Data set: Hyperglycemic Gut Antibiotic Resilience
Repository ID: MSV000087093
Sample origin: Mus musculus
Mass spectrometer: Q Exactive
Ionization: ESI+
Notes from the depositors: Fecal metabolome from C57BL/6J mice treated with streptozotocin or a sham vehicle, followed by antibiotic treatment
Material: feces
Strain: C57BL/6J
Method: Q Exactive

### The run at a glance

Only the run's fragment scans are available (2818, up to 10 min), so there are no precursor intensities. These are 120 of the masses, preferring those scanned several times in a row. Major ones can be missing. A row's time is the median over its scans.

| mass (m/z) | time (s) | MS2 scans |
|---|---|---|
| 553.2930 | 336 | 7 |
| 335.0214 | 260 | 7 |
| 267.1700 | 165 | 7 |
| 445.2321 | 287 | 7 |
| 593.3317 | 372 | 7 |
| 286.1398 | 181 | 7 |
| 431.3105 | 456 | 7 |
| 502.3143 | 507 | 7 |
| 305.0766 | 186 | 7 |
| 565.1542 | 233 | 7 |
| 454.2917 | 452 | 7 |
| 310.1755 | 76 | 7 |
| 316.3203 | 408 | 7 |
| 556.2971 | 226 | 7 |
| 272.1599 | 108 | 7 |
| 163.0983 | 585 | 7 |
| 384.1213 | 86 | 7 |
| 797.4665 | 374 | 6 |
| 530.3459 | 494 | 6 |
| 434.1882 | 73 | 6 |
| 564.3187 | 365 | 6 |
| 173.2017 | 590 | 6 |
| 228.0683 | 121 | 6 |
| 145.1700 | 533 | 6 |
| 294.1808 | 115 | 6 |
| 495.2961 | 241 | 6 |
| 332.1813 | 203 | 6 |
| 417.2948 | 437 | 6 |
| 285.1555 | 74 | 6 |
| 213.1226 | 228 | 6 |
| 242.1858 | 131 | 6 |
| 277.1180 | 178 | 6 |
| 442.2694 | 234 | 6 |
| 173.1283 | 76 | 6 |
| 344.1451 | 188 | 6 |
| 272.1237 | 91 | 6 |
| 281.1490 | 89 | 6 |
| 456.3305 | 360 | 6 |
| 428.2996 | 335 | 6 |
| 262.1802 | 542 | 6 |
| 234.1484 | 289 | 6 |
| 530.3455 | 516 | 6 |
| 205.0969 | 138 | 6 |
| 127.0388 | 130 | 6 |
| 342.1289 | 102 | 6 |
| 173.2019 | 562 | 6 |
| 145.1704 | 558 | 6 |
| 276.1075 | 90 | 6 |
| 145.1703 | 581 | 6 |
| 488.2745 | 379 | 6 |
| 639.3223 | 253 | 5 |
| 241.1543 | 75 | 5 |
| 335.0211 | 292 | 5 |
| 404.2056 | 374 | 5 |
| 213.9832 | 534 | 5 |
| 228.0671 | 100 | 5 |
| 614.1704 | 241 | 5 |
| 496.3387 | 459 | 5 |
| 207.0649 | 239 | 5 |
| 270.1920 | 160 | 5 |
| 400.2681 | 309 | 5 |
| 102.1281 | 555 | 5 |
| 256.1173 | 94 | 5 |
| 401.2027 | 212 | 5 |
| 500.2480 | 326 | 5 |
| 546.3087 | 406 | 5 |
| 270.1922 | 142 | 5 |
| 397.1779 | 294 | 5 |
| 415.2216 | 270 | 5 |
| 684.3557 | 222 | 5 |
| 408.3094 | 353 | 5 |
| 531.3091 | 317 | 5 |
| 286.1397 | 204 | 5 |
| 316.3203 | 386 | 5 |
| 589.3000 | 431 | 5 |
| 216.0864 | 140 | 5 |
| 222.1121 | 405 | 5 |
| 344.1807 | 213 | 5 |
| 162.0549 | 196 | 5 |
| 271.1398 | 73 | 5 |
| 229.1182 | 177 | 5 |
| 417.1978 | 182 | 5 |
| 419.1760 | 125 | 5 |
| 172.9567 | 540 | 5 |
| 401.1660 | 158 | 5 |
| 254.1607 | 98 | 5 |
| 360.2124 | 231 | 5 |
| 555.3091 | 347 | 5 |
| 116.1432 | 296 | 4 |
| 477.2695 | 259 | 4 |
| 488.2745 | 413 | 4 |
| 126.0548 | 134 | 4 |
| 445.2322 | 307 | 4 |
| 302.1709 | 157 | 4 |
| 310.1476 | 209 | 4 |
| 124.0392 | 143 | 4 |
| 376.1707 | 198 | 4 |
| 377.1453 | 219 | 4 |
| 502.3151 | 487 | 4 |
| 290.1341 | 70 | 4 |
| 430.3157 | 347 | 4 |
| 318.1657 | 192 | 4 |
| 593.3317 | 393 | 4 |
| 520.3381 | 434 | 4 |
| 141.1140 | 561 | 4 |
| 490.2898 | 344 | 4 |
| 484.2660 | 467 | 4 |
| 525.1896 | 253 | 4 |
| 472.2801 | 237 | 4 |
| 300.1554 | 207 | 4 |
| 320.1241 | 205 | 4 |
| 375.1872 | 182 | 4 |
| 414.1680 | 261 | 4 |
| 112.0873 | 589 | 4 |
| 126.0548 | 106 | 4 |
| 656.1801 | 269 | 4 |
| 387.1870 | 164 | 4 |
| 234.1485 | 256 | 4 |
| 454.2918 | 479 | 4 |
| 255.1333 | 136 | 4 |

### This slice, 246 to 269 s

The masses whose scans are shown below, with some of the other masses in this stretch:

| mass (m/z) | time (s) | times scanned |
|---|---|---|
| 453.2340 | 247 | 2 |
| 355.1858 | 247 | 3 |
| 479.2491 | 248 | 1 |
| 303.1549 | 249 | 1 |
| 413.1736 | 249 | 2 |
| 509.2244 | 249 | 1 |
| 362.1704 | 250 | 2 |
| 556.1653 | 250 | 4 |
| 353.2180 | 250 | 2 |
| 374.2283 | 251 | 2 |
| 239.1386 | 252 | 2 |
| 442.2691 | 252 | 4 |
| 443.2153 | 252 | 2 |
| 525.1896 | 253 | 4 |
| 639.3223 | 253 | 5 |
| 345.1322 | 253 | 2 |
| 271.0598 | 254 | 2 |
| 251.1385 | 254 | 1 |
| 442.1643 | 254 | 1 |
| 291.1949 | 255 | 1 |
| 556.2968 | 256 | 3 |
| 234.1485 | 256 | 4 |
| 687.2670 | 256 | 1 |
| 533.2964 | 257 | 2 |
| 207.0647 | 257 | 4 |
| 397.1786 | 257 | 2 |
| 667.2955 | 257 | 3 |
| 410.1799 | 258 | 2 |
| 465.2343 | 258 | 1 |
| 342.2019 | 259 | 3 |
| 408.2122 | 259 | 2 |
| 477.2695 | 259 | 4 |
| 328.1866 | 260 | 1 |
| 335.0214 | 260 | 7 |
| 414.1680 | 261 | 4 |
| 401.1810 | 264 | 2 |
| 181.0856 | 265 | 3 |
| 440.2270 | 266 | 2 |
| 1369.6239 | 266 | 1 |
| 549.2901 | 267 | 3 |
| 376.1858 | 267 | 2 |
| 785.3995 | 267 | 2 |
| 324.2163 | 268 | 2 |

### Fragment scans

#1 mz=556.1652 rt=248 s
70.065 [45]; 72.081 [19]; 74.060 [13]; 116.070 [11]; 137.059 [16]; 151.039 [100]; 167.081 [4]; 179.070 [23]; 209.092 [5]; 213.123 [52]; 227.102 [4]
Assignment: Ion formula C24H30NO14+; adduct and structure open.
Peak formulas, by exact mass:
  137.059 C8H9O2+
  151.039 C8H7O3+
  179.070 C10H11O3+

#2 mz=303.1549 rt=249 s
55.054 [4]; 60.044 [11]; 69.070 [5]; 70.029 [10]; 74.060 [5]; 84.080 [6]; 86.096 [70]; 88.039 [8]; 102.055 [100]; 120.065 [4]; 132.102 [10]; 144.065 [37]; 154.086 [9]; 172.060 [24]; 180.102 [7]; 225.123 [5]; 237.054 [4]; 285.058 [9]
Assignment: Ion C13H23N2O6+, likely [M+H]+ of C13H22N2O6; structure open. Class: Carboxylic acids and derivatives.
Peak formulas, by exact mass:
  55.054 C4H7+
  60.044 C2H6NO+
  69.070 C5H9+
  70.029 C3H4NO+
  74.060 C3H8NO+
  84.080 C5H10N+
  86.096 C5H12N+
  88.039 C3H6NO2+
  102.055 C4H8NO2+
  120.065 C4H10NO3+ (loss of C9H13NO3)
  132.102 C6H14NO2+ (loss of C7H9NO4)
  144.065 C6H10NO3+ (loss of C7H13NO3)
  154.086 C8H12NO2+ (loss of C5H11NO4)
  172.060 C7H10NO4+ (loss of C6H13NO2)
  180.102 C10H14NO2+ (loss of C3H9NO4)
  225.123 C11H17N2O3+ (loss of C2H6O3)

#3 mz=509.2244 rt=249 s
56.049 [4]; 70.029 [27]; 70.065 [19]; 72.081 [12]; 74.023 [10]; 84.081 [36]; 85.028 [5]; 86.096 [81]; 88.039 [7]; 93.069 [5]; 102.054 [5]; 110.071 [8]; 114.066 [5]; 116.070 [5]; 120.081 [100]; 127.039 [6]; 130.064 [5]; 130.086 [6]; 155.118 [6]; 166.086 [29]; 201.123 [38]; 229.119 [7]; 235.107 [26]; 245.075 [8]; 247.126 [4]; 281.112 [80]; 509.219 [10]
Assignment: Ion C23H33N4O9+, likely [M+H]+ of C23H32N4O9; structure open. Class: Polypeptides.
Peak formulas, by exact mass:
  56.049 C3H6N+
  70.029 C3H4NO+
  70.065 C4H8N+
  72.081 C4H10N+
  74.023 C2H4NO2+
  84.081 C5H10N+
  85.028 C4H5O2+
  86.096 C5H12N+
  88.039 C3H6NO2+
  93.069 C7H9+
  102.054 C4H8NO2+
  110.071 C5H8N3+
  114.066 C4H8N3O+
  116.070 C5H10NO2+
  120.081 C8H10N+
  127.039 C6H7O3+
  130.064 C9H8N+
  130.086 C6H12NO2+
  155.118 C8H15N2O+
  166.086 C9H12NO2+
  201.123 C9H17N2O3+
  235.107 C12H15N2O3+
  245.075 C9H13N2O6+
  281.112 C13H17N2O5+
  509.219 C23H33N4O9+ (precursor)

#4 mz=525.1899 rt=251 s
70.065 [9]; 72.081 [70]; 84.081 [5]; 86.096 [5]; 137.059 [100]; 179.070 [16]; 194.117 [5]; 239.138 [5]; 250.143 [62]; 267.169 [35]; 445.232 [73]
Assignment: Ion C24H33N2O9S+, likely [M+H]+ of C24H32N2O9S; structure open.
Peak formulas, by exact mass:
  70.065 C4H8N+
  72.081 C4H10N+
  84.081 C5H10N+
  86.096 C5H12N+
  137.059 C8H9O2+
  179.070 C10H11O3+
  194.117 C11H16NO2+
  239.138 C12H19N2O3+
  250.143 C14H20NO3+
  267.169 C14H23N2O3+
  445.232 C24H33N2O6+ (loss of SO3)
Structure candidates for C24H32N2O9S [M+H]+, most likely first:
  COc1cc(CCC(=O)NCCCCNC(=O)CCc2ccc(OS(=O)(=O)O)c(OC)c2)ccc1O (in silico) 0.22
  something else 0.78

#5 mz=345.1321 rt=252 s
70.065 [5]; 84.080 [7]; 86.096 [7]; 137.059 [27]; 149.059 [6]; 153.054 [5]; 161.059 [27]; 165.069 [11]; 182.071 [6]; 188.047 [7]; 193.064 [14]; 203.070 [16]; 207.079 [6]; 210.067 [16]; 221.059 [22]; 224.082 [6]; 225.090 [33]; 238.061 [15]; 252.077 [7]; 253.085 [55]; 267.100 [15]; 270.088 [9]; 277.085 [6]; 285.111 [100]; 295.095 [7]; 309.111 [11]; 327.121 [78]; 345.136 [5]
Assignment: Ion C19H21O6+, likely [M+H]+ of C19H20O6; structure open.
Peak formulas, by exact mass:
  137.059 C8H9O2+
  149.059 C9H9O2+ (loss of C10H12O4)
  153.054 C8H9O3+ (loss of C11H12O3)
  161.059 C10H9O2+ (loss of C9H12O4)
  165.069 C13H9+ (loss of C6H12O6)
  193.064 C14H9O+ (loss of C5H12O5)
  203.070 C12H11O3+ (loss of C7H10O3)
  207.079 C15H11O+ (loss of C4H10O5)
  210.067 C14H10O2+•
  225.090 C15H13O2+ (loss of C4H8O4)
  238.061 C15H10O3+•
  253.085 C16H13O3+ (loss of C3H8O3)
  267.100 C17H15O3+ (loss of C2H6O3)
  277.085 C18H13O3+
  285.111 C17H17O4+ (loss of C2H4O2)
  295.095 C18H15O4+
  309.111 C19H17O4+ (loss of 2 H2O)
  327.121 C19H19O5+ (loss of H2O)
  345.136 C19H21O6+ (precursor)

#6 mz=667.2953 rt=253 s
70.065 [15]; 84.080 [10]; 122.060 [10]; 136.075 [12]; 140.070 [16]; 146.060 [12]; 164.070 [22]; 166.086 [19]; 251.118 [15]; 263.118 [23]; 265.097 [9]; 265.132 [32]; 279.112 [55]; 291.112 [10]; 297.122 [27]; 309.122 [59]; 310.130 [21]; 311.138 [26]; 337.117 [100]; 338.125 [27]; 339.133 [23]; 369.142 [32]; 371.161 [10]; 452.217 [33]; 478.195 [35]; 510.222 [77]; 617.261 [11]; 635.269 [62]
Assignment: Ion C34H43N4O10+, likely [M+H]+ of C34H42N4O10; structure open.
Peak formulas, by exact mass:
  70.065 C4H8N+
  84.080 C5H10N+
  122.060 C7H8NO+
  136.075 C8H10NO+
  140.070 C7H10NO2+
  146.060 C9H8NO+
  164.070 C9H10NO2+
  166.086 C9H12NO2+
  251.118 C16H15N2O+
  263.118 C17H15N2O+
  265.097 C16H13N2O2+
  265.132 C17H17N2O+
  279.112 C17H15N2O2+
  291.112 C18H15N2O2+
  297.122 C17H17N2O3+
  309.122 C18H17N2O3+
  310.130 C18H18N2O3+•
  311.138 C18H19N2O3+
  337.117 C19H17N2O4+
  338.125 C19H18N2O4+•
  339.133 C19H19N2O4+
  369.142 C20H21N2O5+
  452.217 C25H30N3O5+
  478.195 C26H28N3O6+ (loss of C8H15NO4)
  510.222 C27H32N3O7+ (loss of C7H11NO3)
  617.261 C33H37N4O8+
  635.269 C33H39N4O9+ (loss of CH4O)
Structure candidates for C34H42N4O10 [M+H]+, most likely first:
  COC(=O)C1C(=O)C2=C(C)C(CC3NC(=O)C(C)=C3CCO)=NC2C1c1[nH]c(CC2NC(=O)C(C(O)CO)=C2C)c(C)c1CCC(=O)O 0.15
  something else 0.85

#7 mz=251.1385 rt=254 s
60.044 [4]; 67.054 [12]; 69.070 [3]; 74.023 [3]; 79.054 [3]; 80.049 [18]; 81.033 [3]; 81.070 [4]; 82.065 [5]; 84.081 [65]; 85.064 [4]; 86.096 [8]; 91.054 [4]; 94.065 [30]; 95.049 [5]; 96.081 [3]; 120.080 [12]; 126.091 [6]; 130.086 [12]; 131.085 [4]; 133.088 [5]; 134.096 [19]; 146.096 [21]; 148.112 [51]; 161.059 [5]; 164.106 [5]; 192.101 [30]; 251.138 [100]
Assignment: Ion formula C13H19N2O3+; adduct and structure open.
Peak formulas, by exact mass:
  60.044 C2H6NO+ (loss of C11H13NO2)
  67.054 C5H7+ (loss of C8H12N2O3)
  69.070 C5H9+ (loss of C8H10N2O3)
  74.023 C2H4NO2+ (loss of C11H15NO)
  79.054 C6H7+ (loss of C7H12N2O3)
  80.049 C5H6N+ (loss of C8H13NO3)
  81.033 C5H5O+ (loss of C8H14N2O2)
  81.070 C6H9+ (loss of C7H10N2O3)
  82.065 C5H8N+ (loss of C8H11NO3)
  84.081 C5H10N+ (loss of C8H9NO3)
  85.064 C5H9O+ (loss of C8H10N2O2)
  86.096 C5H12N+ (loss of C8H7NO3)
  91.054 C7H7+ (loss of C6H12N2O3)
  94.065 C6H8N+ (loss of C7H11NO3)
  95.049 C6H7O+ (loss of C7H12N2O2)
  96.081 C6H10N+ (loss of C7H9NO3)
  120.080 C8H10N+ (loss of C5H9NO3)
  126.091 C7H12NO+ (loss of C6H7NO2)
  130.086 C6H12NO2+ (loss of C7H7NO)
  131.085 C10H11+ (loss of C3H8N2O3)
  134.096 C9H12N+ (loss of C4H7NO3)
  146.096 C10H12N+ (loss of C3H7NO3)
  148.112 C10H14N+ (loss of C3H5NO3)
  161.059 C10H9O2+ (loss of C3H10N2O)
  164.106 C10H14NO+ (loss of C3H5NO2)
  192.101 C11H14NO2+ (loss of C2H5NO)
  251.138 C13H19N2O3+ (precursor)

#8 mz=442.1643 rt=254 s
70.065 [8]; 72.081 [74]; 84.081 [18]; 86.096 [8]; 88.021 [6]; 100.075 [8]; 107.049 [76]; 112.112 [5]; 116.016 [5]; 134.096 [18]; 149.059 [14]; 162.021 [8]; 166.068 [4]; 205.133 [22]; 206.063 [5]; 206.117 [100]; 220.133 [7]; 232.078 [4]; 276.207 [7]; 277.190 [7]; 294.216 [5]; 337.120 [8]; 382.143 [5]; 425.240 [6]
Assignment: Ion C19H28N3O7S+, likely [M+H]+ of C19H27N3O7S; structure open. This scan alone may not settle the call.
Peak formulas, by exact mass:
  70.065 C4H8N+
  72.081 C4H10N+
  84.081 C5H10N+
  86.096 C5H12N+
  88.021 C3H6NS+
  100.075 C5H10NO+
  107.049 C7H7O+
  112.112 C7H14N+
  116.016 C4H6NOS+
  134.096 C9H12N+
  149.059 C9H9O2+
  162.021 C5H8NO3S+
  166.068 C9H12NS+
  205.133 C12H17N2O+
  206.063 C11H12NOS+
  206.117 C12H16NO2+
  220.133 C13H18NO2+
  232.078 C13H14NOS+
  276.207 C16H26N3O+ (loss of C3H2O6S)
  277.190 C16H25N2O2+ (loss of C3H3NO5S)
  294.216 C16H28N3O2+ (loss of C3O5S)
  337.120 C16H21N2O4S+ (loss of C3H7NO3)
  382.143 C17H24N3O5S+ (loss of C2H4O2)

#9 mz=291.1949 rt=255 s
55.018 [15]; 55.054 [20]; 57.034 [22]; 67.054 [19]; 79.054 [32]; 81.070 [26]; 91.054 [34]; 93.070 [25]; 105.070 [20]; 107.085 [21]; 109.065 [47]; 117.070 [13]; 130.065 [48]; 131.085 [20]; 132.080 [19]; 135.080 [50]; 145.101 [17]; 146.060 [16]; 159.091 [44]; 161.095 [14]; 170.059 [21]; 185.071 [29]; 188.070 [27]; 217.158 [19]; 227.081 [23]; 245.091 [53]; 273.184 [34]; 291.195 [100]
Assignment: Ion formula C18H27O3+; adduct and structure open.
Peak formulas, by exact mass:
  55.018 C3H3O+
  55.054 C4H7+
  57.034 C3H5O+
  67.054 C5H7+
  79.054 C6H7+
  81.070 C6H9+
  91.054 C7H7+
  93.070 C7H9+ (loss of C11H18O3)
  105.070 C8H9+ (loss of C10H18O3)
  107.085 C8H11+ (loss of C10H16O3)
  109.065 C7H9O+ (loss of C11H18O2)
  117.070 C9H9+ (loss of C9H18O3)
  131.085 C10H11+ (loss of C8H16O3)
  135.080 C9H11O+ (loss of C9H16O2)
  145.101 C11H13+ (loss of C7H14O3)
  217.158 C15H21O+ (loss of C3H6O2)
  273.184 C18H25O2+ (loss of H2O)
  291.195 C18H27O3+ (precursor)

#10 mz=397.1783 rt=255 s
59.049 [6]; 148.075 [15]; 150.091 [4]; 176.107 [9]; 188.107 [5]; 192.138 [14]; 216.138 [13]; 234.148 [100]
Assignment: Ion formula probably C19H29N2O5S+.
Peak formulas, by exact mass:
  59.049 C3H7O+
  148.075 C9H10NO+
  150.091 C9H12NO+
  176.107 C11H14NO+
  188.107 C12H14NO+
  192.138 C12H18NO+
  216.138 C14H18NO+ (loss of C5H11NO4S)
  234.148 C14H20NO2+ (loss of C5H9NO3S)

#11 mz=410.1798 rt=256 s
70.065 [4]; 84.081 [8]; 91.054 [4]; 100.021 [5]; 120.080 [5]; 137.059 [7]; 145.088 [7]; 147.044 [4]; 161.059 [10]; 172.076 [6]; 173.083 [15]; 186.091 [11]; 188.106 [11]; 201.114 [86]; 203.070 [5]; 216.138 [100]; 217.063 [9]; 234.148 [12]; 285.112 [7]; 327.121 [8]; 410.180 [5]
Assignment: Ion formula probably C20H28NO8+. This scan alone may not settle the call.
Peak formulas, by exact mass:
  91.054 C7H7+
  137.059 C8H9O2+
  147.044 C9H7O2+
  161.059 C10H9O2+
  172.076 C11H10NO+
  173.083 C11H11NO+•
  186.091 C12H12NO+
  188.106 C12H14NO+
  201.114 C13H15NO+•
  203.070 C12H11O3+
  216.138 C14H18NO+ (loss of C6H10O7)
  217.063 C16H9O+
  234.148 C14H20NO2+ (loss of C6H8O6)
  285.112 C17H17O4+
  327.121 C19H19O5+
  410.180 C20H28NO8+ (precursor)

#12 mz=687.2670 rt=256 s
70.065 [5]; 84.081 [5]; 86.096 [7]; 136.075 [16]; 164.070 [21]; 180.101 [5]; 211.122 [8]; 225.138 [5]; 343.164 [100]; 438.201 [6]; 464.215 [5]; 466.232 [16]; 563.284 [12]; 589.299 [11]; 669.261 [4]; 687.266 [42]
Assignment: By mass alone: 136.075 C8H10NO+, 86.096 C5H12N+. Possible markers: 136.075 (tyrosine immonium).

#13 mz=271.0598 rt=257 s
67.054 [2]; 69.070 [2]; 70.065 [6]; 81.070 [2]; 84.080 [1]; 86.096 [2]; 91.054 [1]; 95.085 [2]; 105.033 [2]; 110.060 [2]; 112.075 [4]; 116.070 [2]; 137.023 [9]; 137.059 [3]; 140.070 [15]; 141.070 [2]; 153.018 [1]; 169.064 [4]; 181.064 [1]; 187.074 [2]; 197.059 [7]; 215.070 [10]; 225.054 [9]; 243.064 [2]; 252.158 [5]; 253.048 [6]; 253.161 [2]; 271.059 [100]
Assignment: Neutral losses: CO to 243.064, CH2O2 to 225.054, C2H2O3 to 197.059. By mass alone: 141.070 C11H9+, 140.070 C7H10NO2+, 116.070 C5H10NO2+, 112.075 C6H10NO+, 110.060 C6H8NO+, 91.054 C7H7+, 86.096 C5H12N+, 84.080 C5H10N+, 70.065 C4H8N+, 69.070 C5H9+, 67.054 C5H7+. Possible markers: 86.096 (leucine or isoleucine immonium), 70.065 (proline immonium).

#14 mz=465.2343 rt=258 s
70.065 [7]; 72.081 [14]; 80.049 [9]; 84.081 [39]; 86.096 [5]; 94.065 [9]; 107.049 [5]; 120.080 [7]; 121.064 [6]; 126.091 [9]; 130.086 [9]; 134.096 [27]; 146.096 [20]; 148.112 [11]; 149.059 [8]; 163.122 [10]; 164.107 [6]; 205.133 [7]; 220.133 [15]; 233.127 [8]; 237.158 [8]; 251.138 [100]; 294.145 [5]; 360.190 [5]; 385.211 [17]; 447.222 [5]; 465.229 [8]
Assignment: Ion formula probably C22H33N4O7+. The call may need more than this one scan.
Peak formulas, by exact mass:
  70.065 C4H8N+
  72.081 C4H10N+
  80.049 C5H6N+
  84.081 C5H10N+
  86.096 C5H12N+
  94.065 C6H8N+
  107.049 C7H7O+
  120.080 C8H10N+
  121.064 C8H9O+
  126.091 C7H12NO+
  130.086 C6H12NO2+
  134.096 C9H12N+
  146.096 C10H12N+
  148.112 C10H14N+
  149.059 C9H9O2+
  163.122 C10H15N2+
  164.107 C10H14NO+
  205.133 C12H17N2O+
  220.133 C13H18NO2+
  233.127 C13H17N2O2+
  237.158 C13H21N2O2+
  251.138 C13H19N2O3+
  294.145 C14H20N3O4+ (loss of C8H13NO3)
  360.190 C19H26N3O4+ (loss of C3H7NO3)
  447.222 C22H31N4O6+ (loss of H2O)
  465.229 C22H33N4O7+ (precursor)

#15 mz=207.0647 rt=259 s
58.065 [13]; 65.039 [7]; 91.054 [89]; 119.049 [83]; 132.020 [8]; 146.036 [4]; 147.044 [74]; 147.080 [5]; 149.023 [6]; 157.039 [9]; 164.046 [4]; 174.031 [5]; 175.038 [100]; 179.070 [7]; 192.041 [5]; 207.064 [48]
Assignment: Ion formula C11H11O4+; adduct and structure open. Class: Cinnamic acids and derivatives.
Peak formulas, by exact mass:
  65.039 C5H5+ (loss of C6H6O4)
  91.054 C7H7+ (loss of C4H4O4)
  119.049 C8H7O+ (loss of C3H4O3)
  147.044 C9H7O2+ (loss of C2H4O2)
  149.023 C8H5O3+ (loss of C3H6O)
  175.038 C10H7O3+ (loss of CH4O)
  179.070 C10H11O3+ (loss of CO)
  207.064 C11H11O4+ (precursor)

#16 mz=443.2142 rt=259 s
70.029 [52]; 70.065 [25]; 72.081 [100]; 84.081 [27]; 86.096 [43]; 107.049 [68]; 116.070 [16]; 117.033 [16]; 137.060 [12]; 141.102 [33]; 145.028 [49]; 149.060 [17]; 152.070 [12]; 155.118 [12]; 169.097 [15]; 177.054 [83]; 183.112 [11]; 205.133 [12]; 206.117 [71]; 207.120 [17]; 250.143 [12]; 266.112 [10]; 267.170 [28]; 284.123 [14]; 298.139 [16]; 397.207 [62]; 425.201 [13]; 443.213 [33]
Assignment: Ion formula probably C19H31N4O8+.
Peak formulas, by exact mass:
  70.029 C3H4NO+
  70.065 C4H8N+
  72.081 C4H10N+
  84.081 C5H10N+
  86.096 C5H12N+
  107.049 C7H7O+
  116.070 C5H10NO2+
  117.033 C8H5O+
  137.060 C8H9O2+
  141.102 C7H13N2O+
  145.028 C9H5O2+
  149.060 C9H9O2+
  152.070 C8H10NO2+
  155.118 C8H15N2O+
  169.097 C8H13N2O2+
  177.054 C10H9O3+
  183.112 C9H15N2O2+
  205.133 C12H17N2O+
  206.117 C12H16NO2+
  250.143 C14H20NO3+ (loss of C5H11N3O5)
  266.112 C12H16N3O4+ (loss of C7H15NO4)
  267.170 C14H23N2O3+ (loss of C5H8N2O5)
  284.123 C12H18N3O5+ (loss of C7H13NO3)
  298.139 C13H20N3O5+ (loss of C6H11NO3)
  397.207 C18H29N4O6+ (loss of CH2O2)
  425.201 C19H29N4O7+ (loss of H2O)
  443.213 C19H31N4O8+ (precursor)

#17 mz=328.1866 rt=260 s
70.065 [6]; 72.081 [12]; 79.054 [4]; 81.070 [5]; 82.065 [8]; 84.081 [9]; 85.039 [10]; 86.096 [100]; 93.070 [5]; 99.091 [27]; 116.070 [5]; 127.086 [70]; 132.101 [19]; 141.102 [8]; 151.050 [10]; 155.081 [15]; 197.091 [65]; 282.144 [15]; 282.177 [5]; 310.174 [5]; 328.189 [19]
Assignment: Ion C15H26N3O5+, likely [M+H]+ of C15H25N3O5; structure open.
Peak formulas, by exact mass:
  70.065 C4H8N+
  72.081 C4H10N+
  79.054 C6H7+
  81.070 C6H9+
  82.065 C5H8N+
  84.081 C5H10N+
  85.039 C3H5N2O+
  86.096 C5H12N+
  93.070 C7H9+
  99.091 C5H11N2+
  116.070 C5H10NO2+
  127.086 C6H11N2O+
  132.101 C6H14NO2+ (loss of C9H12N2O3)
  141.102 C7H13N2O+ (loss of C8H13NO4)
  151.050 C7H7N2O2+ (loss of C8H19NO3)
  155.081 C7H11N2O2+ (loss of C8H15NO3)
  197.091 C9H13N2O3+ (loss of C6H13NO2)
  282.144 C13H20N3O4+ (loss of C2H6O)
  310.174 C15H24N3O4+ (loss of H2O)
  328.189 C15H26N3O5+ (precursor)
Structure candidates for C15H25N3O5 [M+H]+, most likely first:
  CCC(C)C(NC(=O)CC1N=C(O)C(C(C)C)N=C1O)C(=O)O (in silico) 0.08
  CC(C)CC(NC(=O)CC1N=C(O)C(C(C)C)N=C1O)C(=O)O (in silico) 0.06
  something else 0.86

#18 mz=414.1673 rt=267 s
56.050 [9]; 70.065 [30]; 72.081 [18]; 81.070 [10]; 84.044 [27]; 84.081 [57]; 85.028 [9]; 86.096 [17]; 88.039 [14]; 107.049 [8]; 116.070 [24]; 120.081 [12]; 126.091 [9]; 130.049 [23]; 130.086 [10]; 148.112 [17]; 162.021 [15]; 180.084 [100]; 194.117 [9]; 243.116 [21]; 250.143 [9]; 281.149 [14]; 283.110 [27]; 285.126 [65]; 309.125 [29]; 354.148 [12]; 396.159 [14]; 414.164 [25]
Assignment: Neutral losses: C5H7NO3 to 285.126. By mass alone: 148.112 C10H14N+, 130.086 C6H12NO2+, 130.049 C5H8NO3+, 126.091 C7H12NO+, 120.081 C8H10N+, 116.070 C5H10NO2+, 107.049 C7H7O+, 88.039 C3H6NO2+, 86.096 C5H12N+, 85.028 C4H5O2+, 84.081 C5H10N+, 84.044 C4H6NO+, 81.070 C6H9+, 72.081 C4H10N+, 70.065 C4H8N+, 56.050 C3H6N+. Possible markers: 86.096 (leucine or isoleucine immonium), 84.081 (lysine or pipecolate immonium), 84.044 (glutamate or glutamine fragment). Formula candidates: C18H28N3O6S+, score 0.22.

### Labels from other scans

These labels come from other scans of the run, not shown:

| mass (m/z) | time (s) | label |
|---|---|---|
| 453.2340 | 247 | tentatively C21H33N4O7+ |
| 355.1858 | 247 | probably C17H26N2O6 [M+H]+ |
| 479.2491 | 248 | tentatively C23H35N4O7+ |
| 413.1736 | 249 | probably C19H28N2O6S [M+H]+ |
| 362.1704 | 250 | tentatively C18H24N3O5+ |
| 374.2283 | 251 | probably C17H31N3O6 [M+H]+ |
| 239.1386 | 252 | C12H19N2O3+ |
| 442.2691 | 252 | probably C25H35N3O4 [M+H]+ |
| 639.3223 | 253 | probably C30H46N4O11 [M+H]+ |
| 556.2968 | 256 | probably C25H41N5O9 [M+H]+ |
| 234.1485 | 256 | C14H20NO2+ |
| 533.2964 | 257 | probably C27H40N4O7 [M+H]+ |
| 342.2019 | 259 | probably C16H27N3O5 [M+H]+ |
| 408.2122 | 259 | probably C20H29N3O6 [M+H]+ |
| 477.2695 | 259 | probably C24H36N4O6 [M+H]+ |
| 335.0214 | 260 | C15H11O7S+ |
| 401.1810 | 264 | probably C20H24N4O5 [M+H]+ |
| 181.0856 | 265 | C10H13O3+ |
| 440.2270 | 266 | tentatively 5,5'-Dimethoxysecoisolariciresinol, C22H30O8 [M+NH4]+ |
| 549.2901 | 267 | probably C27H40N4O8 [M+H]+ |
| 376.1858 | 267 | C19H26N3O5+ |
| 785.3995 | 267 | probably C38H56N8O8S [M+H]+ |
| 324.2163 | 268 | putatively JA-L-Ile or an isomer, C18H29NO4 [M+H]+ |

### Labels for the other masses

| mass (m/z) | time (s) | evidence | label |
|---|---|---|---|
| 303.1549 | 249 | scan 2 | probably C13H22N2O6 [M+H]+ |
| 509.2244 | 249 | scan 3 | probably C23H32N4O9 [M+H]+ |
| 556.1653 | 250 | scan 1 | C24H30NO14+ |
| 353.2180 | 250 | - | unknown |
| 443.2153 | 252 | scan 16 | tentatively C19H31N4O8+ |
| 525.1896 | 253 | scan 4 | probably C24H32N2O9S [M+H]+ |
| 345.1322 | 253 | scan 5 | probably C19H20O6 [M+H]+ |
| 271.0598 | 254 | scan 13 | unknown |
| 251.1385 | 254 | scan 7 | C13H19N2O3+ |
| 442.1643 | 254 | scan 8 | probably C19H27N3O7S [M+H]+ |
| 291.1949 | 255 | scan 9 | C18H27O3+ |
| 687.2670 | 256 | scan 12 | unknown |
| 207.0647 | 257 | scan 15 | C11H11O4+ |
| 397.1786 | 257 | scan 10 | tentatively C19H29N2O5S+ |
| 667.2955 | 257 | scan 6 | probably C34H42N4O10 [M+H]+ |
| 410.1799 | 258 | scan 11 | tentatively C20H28NO8+ |
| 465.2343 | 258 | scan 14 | tentatively C22H33N4O7+ |
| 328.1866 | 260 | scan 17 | probably C15H25N3O5 [M+H]+ |
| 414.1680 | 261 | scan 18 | unknown |
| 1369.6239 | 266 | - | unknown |